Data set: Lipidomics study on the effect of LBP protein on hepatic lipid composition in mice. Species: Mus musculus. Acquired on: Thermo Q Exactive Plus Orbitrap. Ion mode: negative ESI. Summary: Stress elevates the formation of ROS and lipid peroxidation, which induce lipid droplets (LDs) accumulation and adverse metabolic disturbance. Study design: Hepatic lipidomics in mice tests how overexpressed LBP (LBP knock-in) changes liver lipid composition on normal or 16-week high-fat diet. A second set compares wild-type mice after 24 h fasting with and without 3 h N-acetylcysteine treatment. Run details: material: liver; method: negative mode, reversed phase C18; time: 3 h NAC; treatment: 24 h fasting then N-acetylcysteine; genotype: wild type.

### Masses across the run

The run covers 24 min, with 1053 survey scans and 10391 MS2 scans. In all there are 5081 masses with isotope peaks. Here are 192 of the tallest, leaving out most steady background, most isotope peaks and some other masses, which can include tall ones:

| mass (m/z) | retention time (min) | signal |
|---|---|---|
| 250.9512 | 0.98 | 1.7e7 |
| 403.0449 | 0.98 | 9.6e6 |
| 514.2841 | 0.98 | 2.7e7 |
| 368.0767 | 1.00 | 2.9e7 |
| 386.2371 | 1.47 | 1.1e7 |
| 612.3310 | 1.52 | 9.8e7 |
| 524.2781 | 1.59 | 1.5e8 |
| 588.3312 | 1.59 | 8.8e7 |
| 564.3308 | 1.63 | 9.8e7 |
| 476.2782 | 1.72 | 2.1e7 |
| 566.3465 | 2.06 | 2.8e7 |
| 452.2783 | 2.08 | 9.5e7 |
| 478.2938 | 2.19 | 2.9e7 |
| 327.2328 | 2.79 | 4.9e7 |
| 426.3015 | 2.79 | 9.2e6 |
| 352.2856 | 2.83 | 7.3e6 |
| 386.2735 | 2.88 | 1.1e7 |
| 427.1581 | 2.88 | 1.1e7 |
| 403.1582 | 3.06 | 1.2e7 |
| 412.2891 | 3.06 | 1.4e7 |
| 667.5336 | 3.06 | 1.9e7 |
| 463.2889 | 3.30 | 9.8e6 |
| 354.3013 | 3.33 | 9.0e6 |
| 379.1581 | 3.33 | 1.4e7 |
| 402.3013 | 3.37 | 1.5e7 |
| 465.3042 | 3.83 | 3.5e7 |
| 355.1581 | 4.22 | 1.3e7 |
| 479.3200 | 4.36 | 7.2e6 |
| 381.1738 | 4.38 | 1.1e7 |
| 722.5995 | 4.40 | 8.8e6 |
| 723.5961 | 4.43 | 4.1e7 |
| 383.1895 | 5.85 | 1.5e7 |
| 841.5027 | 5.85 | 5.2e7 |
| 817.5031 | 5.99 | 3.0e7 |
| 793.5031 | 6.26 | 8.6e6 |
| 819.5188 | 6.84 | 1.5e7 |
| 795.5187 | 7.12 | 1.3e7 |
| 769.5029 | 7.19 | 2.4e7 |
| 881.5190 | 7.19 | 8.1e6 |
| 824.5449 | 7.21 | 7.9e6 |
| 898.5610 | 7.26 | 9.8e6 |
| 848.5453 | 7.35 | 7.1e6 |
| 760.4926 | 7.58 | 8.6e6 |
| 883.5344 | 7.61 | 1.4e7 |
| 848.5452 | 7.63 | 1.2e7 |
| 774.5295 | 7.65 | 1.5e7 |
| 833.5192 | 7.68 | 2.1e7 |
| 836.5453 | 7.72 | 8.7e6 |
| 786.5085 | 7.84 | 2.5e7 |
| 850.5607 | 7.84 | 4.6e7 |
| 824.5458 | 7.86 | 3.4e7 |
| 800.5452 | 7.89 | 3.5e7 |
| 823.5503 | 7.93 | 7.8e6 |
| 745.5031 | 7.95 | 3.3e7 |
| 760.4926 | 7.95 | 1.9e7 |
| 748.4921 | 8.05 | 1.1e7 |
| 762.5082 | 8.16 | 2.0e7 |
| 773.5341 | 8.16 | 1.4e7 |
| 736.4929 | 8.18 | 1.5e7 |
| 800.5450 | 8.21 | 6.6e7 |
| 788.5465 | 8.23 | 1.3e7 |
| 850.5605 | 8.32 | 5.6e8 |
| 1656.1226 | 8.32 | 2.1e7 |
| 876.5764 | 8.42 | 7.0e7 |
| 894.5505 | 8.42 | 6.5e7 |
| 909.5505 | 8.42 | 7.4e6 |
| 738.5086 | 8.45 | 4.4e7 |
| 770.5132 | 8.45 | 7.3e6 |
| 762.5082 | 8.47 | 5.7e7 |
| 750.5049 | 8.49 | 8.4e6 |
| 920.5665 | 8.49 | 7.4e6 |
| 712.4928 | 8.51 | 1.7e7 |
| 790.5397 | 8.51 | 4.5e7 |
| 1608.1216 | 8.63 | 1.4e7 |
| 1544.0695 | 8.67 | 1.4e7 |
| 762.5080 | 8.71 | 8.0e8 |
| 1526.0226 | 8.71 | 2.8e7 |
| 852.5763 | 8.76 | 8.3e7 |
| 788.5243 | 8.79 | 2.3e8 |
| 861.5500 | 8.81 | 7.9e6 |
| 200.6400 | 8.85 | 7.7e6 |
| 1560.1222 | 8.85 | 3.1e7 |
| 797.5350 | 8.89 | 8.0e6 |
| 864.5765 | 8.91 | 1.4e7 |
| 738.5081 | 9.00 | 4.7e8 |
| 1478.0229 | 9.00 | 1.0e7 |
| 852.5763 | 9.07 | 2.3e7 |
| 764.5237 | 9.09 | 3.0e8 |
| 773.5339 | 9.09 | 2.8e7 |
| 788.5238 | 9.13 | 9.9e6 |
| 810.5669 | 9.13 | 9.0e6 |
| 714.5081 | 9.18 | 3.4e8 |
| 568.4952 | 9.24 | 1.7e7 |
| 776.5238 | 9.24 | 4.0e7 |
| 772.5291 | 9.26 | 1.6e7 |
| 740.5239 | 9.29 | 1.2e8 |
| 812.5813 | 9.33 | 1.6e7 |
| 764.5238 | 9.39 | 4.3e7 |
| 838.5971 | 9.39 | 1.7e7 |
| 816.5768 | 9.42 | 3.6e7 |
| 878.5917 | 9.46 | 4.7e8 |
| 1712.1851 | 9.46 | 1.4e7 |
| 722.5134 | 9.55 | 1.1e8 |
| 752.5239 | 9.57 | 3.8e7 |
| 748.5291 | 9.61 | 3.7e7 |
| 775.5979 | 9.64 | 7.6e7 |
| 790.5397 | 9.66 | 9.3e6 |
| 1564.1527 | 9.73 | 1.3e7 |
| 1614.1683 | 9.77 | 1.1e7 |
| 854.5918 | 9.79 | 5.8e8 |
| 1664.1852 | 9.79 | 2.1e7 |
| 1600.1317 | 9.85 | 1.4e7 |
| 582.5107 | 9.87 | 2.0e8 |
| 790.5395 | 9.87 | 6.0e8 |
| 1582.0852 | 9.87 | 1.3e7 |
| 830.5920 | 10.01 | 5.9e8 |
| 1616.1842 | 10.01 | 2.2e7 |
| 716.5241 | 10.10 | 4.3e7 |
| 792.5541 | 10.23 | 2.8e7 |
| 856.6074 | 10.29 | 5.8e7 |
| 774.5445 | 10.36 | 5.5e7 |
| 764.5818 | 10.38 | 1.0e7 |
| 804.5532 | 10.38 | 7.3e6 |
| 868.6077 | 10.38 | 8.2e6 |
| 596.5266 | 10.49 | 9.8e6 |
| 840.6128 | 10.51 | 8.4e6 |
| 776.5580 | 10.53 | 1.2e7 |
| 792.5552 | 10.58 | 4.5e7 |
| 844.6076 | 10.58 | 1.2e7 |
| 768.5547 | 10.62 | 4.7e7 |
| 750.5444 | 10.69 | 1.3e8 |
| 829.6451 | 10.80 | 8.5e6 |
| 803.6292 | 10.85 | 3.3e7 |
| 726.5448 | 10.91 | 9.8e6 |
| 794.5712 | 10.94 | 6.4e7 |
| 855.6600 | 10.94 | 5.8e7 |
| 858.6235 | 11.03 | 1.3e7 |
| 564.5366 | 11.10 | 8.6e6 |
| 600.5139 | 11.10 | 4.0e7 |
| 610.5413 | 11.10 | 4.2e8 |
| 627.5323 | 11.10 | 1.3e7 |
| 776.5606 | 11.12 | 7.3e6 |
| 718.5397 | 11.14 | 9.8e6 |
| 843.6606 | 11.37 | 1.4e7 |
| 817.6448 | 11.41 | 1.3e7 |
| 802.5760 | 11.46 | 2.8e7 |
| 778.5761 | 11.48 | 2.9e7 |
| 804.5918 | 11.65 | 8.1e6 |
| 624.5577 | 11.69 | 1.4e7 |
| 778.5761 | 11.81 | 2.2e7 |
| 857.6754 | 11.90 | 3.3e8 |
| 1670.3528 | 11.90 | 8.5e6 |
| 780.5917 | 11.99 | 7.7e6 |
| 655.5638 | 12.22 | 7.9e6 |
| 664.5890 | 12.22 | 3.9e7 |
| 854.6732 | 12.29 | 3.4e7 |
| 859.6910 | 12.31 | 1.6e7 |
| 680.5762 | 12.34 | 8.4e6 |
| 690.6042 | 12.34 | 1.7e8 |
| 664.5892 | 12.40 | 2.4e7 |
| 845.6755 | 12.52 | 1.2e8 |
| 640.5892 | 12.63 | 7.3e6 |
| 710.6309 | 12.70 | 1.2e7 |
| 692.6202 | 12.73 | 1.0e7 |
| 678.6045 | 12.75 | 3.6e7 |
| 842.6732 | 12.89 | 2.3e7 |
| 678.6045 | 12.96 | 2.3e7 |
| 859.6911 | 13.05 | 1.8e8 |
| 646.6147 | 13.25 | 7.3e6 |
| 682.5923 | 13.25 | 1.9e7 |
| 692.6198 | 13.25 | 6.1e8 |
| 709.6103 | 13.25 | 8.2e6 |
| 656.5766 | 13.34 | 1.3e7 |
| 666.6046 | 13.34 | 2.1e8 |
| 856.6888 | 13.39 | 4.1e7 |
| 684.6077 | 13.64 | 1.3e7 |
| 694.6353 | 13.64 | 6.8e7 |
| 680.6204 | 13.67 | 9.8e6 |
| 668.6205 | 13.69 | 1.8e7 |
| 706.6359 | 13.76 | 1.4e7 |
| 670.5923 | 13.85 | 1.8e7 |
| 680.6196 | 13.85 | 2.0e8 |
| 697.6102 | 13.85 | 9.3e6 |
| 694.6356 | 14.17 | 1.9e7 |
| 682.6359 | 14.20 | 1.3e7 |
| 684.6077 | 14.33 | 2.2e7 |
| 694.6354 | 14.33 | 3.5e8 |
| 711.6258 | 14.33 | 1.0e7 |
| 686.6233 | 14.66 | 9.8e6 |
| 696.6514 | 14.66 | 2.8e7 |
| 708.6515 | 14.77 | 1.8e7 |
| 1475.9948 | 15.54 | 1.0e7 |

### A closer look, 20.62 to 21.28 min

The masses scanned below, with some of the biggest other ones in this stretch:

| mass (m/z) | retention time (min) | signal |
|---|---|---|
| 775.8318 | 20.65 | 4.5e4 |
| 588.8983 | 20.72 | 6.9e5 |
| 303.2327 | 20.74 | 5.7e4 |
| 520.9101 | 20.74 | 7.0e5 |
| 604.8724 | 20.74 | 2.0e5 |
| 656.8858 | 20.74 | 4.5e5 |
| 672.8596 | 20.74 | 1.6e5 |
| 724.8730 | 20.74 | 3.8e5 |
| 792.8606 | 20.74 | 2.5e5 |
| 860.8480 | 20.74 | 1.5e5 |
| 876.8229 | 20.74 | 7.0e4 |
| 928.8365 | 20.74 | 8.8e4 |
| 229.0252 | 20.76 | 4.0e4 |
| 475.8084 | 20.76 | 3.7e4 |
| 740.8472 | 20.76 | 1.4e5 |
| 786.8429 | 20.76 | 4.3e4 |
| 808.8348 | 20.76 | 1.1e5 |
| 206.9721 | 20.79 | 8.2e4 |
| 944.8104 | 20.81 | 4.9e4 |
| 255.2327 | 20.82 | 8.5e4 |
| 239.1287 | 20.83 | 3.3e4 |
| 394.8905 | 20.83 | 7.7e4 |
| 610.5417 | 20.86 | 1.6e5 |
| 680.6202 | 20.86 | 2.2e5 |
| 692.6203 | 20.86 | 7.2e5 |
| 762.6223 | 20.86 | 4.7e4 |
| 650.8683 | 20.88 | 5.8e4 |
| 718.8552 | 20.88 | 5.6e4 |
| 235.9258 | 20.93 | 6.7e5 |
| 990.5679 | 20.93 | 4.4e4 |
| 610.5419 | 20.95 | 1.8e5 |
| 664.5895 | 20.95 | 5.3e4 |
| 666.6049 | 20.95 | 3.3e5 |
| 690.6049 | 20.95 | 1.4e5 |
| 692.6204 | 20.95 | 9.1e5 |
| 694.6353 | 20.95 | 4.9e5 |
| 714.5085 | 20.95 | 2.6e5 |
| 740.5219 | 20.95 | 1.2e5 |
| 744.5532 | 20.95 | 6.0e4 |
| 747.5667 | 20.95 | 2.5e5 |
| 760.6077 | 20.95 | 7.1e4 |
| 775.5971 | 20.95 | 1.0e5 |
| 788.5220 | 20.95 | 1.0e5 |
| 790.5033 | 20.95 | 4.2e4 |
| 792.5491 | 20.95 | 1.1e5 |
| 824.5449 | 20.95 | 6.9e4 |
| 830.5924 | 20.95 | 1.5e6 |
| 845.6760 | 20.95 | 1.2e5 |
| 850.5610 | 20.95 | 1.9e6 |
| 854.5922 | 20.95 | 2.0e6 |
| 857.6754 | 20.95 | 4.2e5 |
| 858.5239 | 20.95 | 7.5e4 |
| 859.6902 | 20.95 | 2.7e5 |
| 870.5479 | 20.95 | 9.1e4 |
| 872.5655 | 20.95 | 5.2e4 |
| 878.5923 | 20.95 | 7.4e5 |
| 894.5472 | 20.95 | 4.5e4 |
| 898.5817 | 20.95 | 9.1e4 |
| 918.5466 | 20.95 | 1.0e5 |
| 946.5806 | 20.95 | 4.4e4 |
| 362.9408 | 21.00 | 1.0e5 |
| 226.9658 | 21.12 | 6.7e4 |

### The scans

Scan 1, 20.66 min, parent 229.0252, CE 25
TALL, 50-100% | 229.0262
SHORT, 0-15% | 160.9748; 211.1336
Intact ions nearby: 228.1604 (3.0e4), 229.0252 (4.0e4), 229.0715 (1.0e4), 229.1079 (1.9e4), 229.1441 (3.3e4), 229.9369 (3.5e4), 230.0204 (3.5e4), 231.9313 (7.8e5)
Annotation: Reads as inorganic or metal-containing ion. A better scan would help confirm this. Confidence 0.78. The spectrum may be mixed.

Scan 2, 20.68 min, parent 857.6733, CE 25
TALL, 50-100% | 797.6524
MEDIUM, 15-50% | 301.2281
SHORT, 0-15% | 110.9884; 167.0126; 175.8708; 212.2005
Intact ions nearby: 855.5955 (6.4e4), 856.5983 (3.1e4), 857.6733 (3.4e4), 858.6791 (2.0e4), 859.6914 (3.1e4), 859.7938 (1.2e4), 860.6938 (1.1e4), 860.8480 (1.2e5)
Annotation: [M+HCOO]- of SM 42:2;O2, C47H93N2O6P. A better scan would help confirm this. Confidence 0.91.
Fragment ions:
797.6524 C46H90N2O6P- (loss of C2H4O2)
301.2281 C19H29N2O-

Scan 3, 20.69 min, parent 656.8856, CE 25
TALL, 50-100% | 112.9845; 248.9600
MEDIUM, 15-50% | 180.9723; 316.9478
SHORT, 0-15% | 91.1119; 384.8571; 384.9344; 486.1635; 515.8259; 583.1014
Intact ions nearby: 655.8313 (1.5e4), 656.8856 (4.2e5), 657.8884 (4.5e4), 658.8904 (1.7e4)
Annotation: Reads as inorganic or metal-containing ion. Confidence 0.80.

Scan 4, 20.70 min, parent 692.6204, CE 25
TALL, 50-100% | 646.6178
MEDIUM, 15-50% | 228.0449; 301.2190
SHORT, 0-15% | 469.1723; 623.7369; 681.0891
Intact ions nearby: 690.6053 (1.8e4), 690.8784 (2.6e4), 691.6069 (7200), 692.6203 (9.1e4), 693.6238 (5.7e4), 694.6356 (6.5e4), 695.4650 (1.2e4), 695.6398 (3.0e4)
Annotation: Best ion formula, uncertain: C43H82NO5-.

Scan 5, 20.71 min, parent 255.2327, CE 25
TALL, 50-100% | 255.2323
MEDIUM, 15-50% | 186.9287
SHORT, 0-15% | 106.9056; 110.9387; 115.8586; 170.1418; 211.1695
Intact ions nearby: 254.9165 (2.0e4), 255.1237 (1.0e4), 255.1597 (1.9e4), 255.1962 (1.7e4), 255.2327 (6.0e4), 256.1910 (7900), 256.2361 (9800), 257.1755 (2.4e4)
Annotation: Best ion formula, uncertain: C16H31O2-. A better scan would help confirm this. The spectrum may be mixed.

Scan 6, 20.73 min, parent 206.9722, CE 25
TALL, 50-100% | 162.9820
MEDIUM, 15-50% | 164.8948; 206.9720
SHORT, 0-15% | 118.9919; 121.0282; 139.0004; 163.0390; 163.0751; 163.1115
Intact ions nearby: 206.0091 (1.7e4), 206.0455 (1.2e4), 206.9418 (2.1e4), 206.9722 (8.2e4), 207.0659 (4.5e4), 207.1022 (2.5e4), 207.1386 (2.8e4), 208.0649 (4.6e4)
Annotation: Reads as inorganic or metal-containing ion. A better scan would help confirm this. Confidence 0.78. The spectrum may be mixed.

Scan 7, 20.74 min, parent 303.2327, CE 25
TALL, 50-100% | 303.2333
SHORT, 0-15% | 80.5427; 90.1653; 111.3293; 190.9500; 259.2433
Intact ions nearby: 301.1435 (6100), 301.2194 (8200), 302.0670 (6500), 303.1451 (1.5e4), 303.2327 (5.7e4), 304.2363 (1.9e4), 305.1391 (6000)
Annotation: Best ion formula, uncertain: C20H31O2-. A better scan would help confirm this.

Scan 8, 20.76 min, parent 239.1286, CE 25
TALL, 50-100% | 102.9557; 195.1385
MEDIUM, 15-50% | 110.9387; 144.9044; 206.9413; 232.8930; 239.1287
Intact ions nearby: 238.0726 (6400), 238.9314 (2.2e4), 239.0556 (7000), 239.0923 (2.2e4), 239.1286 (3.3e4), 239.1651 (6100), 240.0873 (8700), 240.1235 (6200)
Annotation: Best ion formula, uncertain: C13H19O4-. Another ion of the same compound would help confirm this. The spectrum may be mixed.

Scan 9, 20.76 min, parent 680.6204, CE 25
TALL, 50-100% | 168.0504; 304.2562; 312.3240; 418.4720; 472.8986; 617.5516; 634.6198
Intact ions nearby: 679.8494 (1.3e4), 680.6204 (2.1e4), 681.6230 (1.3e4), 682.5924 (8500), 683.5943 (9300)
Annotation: Best ion formula, uncertain: C42H82NO5-. Much of the strong signal is not assigned to this ion.

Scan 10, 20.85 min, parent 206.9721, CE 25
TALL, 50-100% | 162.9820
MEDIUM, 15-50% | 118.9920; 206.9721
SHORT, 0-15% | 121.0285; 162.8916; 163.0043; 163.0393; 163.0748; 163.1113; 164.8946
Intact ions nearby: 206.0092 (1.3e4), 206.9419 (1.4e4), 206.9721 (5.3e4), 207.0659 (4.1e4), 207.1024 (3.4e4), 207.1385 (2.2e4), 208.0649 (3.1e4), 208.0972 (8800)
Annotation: Reads as inorganic or metal-containing ion. A better scan would help confirm this. Confidence 0.78. The spectrum may be mixed.

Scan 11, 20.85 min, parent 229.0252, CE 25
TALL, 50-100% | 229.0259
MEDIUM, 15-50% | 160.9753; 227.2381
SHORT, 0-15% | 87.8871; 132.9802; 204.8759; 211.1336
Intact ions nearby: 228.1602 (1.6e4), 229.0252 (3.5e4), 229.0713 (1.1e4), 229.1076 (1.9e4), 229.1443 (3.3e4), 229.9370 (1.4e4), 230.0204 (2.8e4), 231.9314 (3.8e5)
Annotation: Reads as inorganic or metal-containing ion. Confidence 0.80. The spectrum may be mixed.

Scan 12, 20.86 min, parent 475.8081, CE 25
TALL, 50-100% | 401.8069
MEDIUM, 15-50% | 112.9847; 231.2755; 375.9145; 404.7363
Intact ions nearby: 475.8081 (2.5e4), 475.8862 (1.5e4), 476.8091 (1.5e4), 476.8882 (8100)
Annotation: Reads as inorganic or metal-containing ion. Confidence 0.65.

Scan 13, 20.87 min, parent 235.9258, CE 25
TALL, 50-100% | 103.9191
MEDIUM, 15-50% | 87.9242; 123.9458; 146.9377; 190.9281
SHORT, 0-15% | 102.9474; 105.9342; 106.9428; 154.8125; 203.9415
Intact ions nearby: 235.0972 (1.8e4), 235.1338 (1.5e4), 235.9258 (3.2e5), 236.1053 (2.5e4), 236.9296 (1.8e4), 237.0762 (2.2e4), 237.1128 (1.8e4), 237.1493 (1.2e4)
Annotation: Reads as inorganic or metal-containing ion. Confidence 0.80.

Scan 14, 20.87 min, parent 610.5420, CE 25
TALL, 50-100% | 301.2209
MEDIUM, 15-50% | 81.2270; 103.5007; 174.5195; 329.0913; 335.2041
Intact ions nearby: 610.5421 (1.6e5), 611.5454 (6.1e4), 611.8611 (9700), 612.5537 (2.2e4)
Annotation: Best ion formula, uncertain: C37H72NO5-. A better scan would help confirm this. Much of the strong signal is not assigned to this ion.

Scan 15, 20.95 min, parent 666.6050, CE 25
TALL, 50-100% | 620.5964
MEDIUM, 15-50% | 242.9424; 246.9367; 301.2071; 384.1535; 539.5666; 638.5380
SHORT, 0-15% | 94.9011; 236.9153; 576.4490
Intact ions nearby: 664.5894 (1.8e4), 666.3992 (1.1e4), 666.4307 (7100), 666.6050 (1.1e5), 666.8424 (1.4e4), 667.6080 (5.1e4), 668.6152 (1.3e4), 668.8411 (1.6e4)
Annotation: Best ion formula, uncertain: C41H80NO5-.

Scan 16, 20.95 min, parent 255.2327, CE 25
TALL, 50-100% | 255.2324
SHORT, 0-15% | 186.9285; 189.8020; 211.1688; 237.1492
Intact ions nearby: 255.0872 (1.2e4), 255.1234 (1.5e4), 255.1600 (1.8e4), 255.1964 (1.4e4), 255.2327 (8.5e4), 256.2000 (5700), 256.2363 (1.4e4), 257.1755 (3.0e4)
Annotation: Best ion formula, uncertain: C16H31O2-. A better scan would help confirm this.

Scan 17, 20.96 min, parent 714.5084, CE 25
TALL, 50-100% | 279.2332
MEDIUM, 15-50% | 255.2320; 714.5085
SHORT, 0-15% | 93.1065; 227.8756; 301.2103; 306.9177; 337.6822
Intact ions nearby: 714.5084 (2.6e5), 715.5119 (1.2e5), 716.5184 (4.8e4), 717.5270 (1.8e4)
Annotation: Ion C39H73NO8P-, likely [M-H]- of C39H74NO8P; structure open. Confidence 0.98. Class: Glycerophospholipids.
Fragment ions:
714.5085 C39H73NO8P- (precursor)
279.2332 C18H31O2-
255.2320 C16H31O2-

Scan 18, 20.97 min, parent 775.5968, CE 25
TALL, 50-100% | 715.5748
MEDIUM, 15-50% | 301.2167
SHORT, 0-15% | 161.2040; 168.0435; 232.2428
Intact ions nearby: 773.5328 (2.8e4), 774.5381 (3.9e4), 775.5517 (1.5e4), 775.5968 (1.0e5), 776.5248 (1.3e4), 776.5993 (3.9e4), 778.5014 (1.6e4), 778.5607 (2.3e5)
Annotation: [M+HCOO]- of SM 36:1;O2, C41H83N2O6P (rule-based lipid annotation). Sum composition; the individual chains are not resolved.
Fragment ions:
715.5748 C40H80N2O6P- (loss of C2H4O2)
301.2167 C20H29O2-
168.0435 C4H11NO4P-

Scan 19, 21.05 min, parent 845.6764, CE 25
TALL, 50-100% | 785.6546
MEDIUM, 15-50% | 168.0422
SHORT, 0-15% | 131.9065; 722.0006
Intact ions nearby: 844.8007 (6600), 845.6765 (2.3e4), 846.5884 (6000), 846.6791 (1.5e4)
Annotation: The ion is C47H94N2O8P-. Confidence 0.98.
Fragment ions:
785.6546 C45H90N2O6P- (loss of C2H4O2)
168.0422 C4H11NO4P-

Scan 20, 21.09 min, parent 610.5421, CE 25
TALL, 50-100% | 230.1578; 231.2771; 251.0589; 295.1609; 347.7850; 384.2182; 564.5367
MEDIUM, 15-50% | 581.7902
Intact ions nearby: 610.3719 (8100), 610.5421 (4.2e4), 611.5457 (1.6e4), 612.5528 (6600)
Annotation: The ion is C37H72NO5-. Much of the strong signal is not assigned to this ion.

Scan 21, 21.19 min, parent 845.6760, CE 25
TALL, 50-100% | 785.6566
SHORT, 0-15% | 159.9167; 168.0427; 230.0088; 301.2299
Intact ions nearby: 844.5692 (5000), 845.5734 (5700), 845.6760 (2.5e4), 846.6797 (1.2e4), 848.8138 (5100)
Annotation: Lipid: SM 41:1;O2 (C46H93N2O6P, [M+HCOO]-). Only the total of carbons and double bonds is known.
Fragment ions:
168.0427 C4H11NO4P-

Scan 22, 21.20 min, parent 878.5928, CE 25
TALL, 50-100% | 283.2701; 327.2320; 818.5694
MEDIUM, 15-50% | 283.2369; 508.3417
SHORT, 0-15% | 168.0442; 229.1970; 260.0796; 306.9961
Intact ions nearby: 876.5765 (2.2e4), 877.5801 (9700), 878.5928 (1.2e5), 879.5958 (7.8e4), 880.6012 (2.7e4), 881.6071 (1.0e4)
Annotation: Ion C49H85NO10P-, likely [M+HCOO]- of C48H84NO8P; structure open. Confidence 0.97.
Fragment ions:
818.5694 C47H81NO8P- (loss of C2H4O2)
327.2320 C22H31O2-

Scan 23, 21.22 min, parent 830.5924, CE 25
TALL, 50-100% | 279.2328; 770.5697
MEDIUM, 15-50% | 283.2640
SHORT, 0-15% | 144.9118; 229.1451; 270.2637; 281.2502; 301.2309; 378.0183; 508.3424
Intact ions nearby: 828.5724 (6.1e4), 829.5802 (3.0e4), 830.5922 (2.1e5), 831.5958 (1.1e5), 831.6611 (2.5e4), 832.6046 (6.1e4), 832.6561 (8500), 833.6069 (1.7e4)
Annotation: PC 18:0_18:2, C44H84NO8P, [M+HCOO]-; phosphatidylcholine by its class-specific fragments.
Fragment ions:
770.5697 C43H81NO8P- (loss of C2H4O2)
283.2640 C18H35O2-
279.2328 C18H31O2-
229.1451 C12H21O4-

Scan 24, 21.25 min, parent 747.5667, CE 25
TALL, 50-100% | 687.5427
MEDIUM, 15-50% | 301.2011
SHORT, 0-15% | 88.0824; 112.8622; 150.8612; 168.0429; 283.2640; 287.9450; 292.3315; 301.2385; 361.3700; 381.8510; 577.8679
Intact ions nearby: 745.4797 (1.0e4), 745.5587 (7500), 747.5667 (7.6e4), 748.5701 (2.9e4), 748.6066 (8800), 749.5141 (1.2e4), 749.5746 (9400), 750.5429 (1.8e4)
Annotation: Fragments are those of a sphingomyelin. Mass fits SM 34:1;O2, C39H79N2O6P, as [M+HCOO]-. Only the total of carbons and double bonds is known.
Fragment ions:
687.5427 C38H76N2O6P- (loss of C2H4O2)
301.2385 C17H33O4-
301.2011 C16H29O5-
283.2640 C18H35O2-
168.0429 C4H11NO4P-

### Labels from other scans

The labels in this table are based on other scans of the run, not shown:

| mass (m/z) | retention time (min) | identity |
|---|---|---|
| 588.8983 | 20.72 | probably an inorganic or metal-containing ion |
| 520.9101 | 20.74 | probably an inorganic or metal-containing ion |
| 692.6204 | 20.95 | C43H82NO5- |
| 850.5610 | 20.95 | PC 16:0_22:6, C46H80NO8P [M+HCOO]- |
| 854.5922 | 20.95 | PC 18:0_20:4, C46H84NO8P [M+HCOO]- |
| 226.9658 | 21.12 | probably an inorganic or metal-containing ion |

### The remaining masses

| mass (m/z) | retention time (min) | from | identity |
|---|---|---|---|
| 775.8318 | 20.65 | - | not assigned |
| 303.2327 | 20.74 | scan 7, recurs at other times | tentatively C20H31O2- (perhaps background, or a peak's tail) |
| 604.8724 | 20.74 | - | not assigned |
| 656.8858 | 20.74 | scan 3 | probably an inorganic or metal-containing ion |
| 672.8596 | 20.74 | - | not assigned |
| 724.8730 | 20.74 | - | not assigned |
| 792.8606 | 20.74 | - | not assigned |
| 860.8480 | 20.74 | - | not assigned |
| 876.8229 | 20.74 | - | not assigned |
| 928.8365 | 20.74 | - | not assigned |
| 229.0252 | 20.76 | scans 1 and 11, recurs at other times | probably an inorganic or metal-containing ion (perhaps background, or a peak's tail) |
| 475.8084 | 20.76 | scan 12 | probably an inorganic or metal-containing ion |
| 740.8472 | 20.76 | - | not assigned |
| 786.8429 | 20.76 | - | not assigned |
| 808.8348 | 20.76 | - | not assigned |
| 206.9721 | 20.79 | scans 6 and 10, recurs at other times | probably an inorganic or metal-containing ion (perhaps background, or a peak's tail) |
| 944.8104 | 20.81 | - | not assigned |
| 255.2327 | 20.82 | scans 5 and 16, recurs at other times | tentatively C16H31O2- (the spectrum may be mixed) (perhaps background, or a peak's tail) |
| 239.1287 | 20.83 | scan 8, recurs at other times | tentatively C13H19O4- (the spectrum may be mixed) (perhaps background, or a peak's tail) |
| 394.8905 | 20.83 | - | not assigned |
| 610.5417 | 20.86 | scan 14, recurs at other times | tentatively C37H72NO5- (the spectrum may be mixed) (perhaps background, or a peak's tail) |
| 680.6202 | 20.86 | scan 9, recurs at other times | tentatively C42H82NO5- (the spectrum may be mixed) (perhaps background, or a peak's tail) |
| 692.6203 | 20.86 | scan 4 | tentatively C43H82NO5- |
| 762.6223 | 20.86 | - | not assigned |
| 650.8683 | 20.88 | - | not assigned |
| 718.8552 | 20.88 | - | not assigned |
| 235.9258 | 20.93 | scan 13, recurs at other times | probably an inorganic or metal-containing ion (perhaps background, or a peak's tail) |
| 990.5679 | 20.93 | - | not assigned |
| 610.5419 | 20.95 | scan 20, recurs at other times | probably C37H72NO5- (the spectrum may be mixed) (perhaps background, or a peak's tail) |
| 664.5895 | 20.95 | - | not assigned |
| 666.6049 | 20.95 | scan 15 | tentatively C41H80NO5- |
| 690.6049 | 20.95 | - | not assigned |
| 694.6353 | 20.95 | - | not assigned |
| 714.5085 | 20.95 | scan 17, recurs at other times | probably C39H74NO8P [M-H]- (perhaps background, or a peak's tail) |
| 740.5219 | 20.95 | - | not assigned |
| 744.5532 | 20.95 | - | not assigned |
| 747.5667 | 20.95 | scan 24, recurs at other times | SM 34:1;O2, C39H79N2O6P [M+HCOO]- (perhaps background, or a peak's tail) |
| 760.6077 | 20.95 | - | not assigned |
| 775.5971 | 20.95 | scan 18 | SM 36:1;O2, C41H83N2O6P [M+HCOO]- |
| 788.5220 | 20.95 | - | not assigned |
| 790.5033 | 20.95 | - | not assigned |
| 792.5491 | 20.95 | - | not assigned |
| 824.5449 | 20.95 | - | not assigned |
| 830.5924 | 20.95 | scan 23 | PC 18:0_18:2, C44H84NO8P [M+HCOO]- |
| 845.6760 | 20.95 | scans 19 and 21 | SM 41:1;O2, C46H93N2O6P [M+HCOO]- |
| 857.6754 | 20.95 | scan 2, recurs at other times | likely SM 42:2;O2, C47H93N2O6P [M+HCOO]- (perhaps background, or a peak's tail) |
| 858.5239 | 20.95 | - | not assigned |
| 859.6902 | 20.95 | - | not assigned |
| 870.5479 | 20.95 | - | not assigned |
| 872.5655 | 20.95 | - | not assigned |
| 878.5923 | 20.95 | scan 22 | probably C48H84NO8P [M+HCOO]- |
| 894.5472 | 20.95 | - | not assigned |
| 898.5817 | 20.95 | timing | probably [M+HCOO+HCOONa]- of the molecule that gives 830.5924 (PC 18:0_18:2) |
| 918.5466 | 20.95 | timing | probably [M+HCOO+HCOONa]- of the molecule that gives 850.5610 (PC 16:0_22:6) |
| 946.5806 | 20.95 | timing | probably [M+HCOO+HCOONa]- of the molecule that gives 878.5923 (C48H84NO8P) |
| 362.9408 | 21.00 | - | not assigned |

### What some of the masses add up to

- At 20.95 min, 2 masses probably come from one molecule, PC 18:0_18:2 (C44H84NO8P): 830.5924 [M+HCOO]- and 898.5817 [M+HCOO+HCOONa]-.
- At 20.95 min, 2 masses probably come from one molecule, PC 16:0_22:6 (C46H80NO8P): 850.5610 [M+HCOO]- and 918.5466 [M+HCOO+HCOONa]-.
- At 20.95 min, 2 masses probably come from one molecule, C48H84NO8P: 878.5923 [M+HCOO]- and 946.5806 [M+HCOO+HCOONa]-.